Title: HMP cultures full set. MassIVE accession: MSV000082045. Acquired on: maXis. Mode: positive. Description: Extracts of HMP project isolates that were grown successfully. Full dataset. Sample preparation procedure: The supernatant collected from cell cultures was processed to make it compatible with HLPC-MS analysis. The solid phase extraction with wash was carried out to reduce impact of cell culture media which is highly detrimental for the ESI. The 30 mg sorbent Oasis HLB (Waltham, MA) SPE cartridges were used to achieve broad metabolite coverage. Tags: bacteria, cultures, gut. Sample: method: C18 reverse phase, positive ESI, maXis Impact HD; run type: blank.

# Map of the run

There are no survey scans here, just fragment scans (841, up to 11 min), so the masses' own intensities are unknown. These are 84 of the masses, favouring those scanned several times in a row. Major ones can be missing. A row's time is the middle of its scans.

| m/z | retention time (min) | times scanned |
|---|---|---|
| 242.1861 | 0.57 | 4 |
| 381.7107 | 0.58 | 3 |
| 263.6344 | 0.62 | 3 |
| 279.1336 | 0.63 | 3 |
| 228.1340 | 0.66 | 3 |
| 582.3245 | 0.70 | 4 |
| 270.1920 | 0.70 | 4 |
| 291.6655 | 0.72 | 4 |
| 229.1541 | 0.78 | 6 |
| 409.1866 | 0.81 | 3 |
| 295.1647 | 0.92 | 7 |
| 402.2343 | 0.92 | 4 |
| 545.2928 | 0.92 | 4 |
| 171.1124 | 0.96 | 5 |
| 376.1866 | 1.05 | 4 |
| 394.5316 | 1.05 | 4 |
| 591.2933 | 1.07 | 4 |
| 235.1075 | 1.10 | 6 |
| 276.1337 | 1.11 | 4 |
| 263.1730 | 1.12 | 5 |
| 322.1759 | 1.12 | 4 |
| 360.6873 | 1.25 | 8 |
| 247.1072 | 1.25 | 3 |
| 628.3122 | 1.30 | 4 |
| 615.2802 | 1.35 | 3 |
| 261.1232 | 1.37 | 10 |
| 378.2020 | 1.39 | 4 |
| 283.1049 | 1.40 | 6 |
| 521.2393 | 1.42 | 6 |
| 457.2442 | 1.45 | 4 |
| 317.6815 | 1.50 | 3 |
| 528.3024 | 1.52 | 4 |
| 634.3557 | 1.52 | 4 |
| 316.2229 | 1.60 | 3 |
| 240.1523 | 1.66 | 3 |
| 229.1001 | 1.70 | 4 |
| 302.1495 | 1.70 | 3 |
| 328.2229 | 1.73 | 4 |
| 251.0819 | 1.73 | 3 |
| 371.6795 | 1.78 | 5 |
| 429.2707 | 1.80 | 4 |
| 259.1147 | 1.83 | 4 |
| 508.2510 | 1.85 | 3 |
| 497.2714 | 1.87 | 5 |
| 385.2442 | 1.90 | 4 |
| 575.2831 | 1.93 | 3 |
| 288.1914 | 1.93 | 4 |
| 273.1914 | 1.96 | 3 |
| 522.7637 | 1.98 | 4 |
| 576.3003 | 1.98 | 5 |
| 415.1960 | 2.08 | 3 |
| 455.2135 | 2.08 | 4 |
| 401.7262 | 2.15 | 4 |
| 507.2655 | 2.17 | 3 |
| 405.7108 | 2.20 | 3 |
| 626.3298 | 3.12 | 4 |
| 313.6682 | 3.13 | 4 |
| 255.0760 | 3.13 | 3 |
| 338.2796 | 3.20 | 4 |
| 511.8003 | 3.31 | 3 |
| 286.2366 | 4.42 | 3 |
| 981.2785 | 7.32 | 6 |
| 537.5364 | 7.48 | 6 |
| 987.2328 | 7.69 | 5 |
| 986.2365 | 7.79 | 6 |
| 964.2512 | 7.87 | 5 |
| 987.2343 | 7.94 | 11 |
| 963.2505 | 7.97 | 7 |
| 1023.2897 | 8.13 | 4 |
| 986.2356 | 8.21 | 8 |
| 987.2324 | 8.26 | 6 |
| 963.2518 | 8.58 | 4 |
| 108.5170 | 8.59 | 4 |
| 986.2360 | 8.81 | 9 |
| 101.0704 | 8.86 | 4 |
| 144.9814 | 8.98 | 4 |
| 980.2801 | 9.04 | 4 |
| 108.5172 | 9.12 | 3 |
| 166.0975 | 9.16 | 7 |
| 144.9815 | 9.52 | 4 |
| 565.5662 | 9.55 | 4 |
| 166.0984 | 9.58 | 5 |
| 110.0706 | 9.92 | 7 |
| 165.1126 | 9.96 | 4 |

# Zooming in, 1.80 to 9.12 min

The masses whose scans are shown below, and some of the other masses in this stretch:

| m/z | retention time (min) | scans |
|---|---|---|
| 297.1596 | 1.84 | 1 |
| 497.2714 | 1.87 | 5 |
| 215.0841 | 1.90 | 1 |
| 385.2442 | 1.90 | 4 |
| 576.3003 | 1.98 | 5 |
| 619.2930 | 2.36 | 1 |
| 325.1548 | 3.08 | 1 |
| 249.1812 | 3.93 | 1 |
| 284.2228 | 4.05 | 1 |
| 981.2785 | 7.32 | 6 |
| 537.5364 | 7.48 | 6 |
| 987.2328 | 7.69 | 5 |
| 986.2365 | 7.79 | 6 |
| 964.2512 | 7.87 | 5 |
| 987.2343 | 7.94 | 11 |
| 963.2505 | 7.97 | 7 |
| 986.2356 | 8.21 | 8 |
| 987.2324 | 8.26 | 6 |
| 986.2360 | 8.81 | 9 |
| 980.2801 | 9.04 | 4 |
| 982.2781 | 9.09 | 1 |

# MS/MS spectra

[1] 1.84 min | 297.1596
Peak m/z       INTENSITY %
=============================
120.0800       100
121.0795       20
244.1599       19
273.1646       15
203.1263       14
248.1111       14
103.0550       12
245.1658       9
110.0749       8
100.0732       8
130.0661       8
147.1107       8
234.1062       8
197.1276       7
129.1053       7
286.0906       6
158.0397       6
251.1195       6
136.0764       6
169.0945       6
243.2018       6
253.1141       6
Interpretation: Assigned product ions: 197.1276 C10H17N2O2+, 120.0800 C8H10N+. Likely formula C18H20N2O2 ([M+H]+, ion C18H21N2O2+). Confidence 0.95.

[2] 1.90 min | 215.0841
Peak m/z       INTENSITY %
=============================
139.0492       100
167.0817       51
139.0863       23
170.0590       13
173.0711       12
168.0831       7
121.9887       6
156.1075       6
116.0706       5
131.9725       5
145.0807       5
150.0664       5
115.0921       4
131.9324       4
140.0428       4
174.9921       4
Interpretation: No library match. Formula candidates: C9H15N2O2S+ 0.12. Small ions: 139.0492 C6H7N2O2+.

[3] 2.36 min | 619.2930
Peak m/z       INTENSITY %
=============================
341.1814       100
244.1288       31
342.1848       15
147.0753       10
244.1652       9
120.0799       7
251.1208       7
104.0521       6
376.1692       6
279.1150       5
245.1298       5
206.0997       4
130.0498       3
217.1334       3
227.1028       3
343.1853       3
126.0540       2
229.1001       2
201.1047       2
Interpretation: Assigned ions: 244.1652 C11H22N3O3+, 244.1288 C10H18N3O4+, 206.0997 C12H16NS+, 147.0753 C5H11N2O3+, 120.0799 C8H10N+, 104.0521 C4H10NS+. Likely formula C29H42N6O7S ([M+H]+, ion C29H43N6O7S+). Confidence 0.96. Class: Polypeptides.
Chance of each structure for C29H42N6O7S [M+H]+:
CSCCC(N)C(=O)NC(Cc1ccccc1)C(=O)N1CCCC1C(=O)N1CCCC1C(=O)NC(CCC(N)=O)C(=O)O (in silico): 22%
other: 78%

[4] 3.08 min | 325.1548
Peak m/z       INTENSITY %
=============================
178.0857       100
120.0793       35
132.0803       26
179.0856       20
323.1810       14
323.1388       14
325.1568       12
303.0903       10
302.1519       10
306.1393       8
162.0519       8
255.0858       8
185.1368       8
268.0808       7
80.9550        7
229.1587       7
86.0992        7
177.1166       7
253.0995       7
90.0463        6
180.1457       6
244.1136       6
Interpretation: Assigned ions: 178.0857 C10H12NO2+, 120.0793 C8H10N+. Likely formula C19H20N2O3 ([M+H]+, ion C19H21N2O3+). Confidence 0.94.

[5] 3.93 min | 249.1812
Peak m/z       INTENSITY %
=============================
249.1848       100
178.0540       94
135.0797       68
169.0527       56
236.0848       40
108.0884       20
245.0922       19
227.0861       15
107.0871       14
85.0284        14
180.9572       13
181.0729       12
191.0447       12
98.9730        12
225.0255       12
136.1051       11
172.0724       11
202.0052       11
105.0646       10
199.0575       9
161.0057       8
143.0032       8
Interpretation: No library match. No confident formula. Small ions: 105.0646 C3H9N2O2+, 85.0284 C4H5O2+.

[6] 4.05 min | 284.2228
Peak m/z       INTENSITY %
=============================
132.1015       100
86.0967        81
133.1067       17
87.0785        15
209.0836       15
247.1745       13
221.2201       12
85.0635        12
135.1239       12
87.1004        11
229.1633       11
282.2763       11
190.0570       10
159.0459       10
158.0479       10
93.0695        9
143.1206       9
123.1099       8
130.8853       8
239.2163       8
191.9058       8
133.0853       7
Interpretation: Fragments: 132.1015 C6H14NO2+, 86.0967 C5H12N+. Likely formula C16H29NO3 ([M+H]+, ion C16H30NO3+). Confidence 0.94. Class: Carboxylic acids and derivatives.

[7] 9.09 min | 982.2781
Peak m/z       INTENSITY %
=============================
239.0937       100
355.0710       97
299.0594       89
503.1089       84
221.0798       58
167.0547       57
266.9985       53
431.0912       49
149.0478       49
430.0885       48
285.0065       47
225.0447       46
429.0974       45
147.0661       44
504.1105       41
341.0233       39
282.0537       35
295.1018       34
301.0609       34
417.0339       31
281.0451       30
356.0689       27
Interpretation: Likely siloxane background ion. Confidence 0.95.

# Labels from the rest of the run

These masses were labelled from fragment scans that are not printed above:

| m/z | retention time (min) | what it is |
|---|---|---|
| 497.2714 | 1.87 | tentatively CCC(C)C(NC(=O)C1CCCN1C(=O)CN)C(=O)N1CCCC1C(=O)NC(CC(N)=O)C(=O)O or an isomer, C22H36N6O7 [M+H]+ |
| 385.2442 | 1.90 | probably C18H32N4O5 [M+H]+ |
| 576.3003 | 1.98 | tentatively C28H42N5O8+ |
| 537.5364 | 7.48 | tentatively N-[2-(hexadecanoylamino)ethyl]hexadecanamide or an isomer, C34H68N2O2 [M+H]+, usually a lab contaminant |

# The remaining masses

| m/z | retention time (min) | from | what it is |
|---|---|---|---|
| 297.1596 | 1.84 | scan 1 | probably C18H20N2O2 [M+H]+ |
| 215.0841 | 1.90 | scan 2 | unlabelled |
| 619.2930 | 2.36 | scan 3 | probably C29H42N6O7S [M+H]+ |
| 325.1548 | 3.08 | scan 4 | probably C19H20N2O3 [M+H]+ |
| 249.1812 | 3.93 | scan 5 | unlabelled |
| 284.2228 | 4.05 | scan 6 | probably C16H29NO3 [M+H]+ |
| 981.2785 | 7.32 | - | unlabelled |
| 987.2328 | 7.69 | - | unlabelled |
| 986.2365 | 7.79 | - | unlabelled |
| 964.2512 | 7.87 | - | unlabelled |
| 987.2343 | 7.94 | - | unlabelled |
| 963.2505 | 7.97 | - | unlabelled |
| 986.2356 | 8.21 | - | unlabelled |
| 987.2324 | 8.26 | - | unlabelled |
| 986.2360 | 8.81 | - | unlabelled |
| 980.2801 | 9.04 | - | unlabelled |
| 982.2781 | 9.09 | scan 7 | probably a siloxane background ion |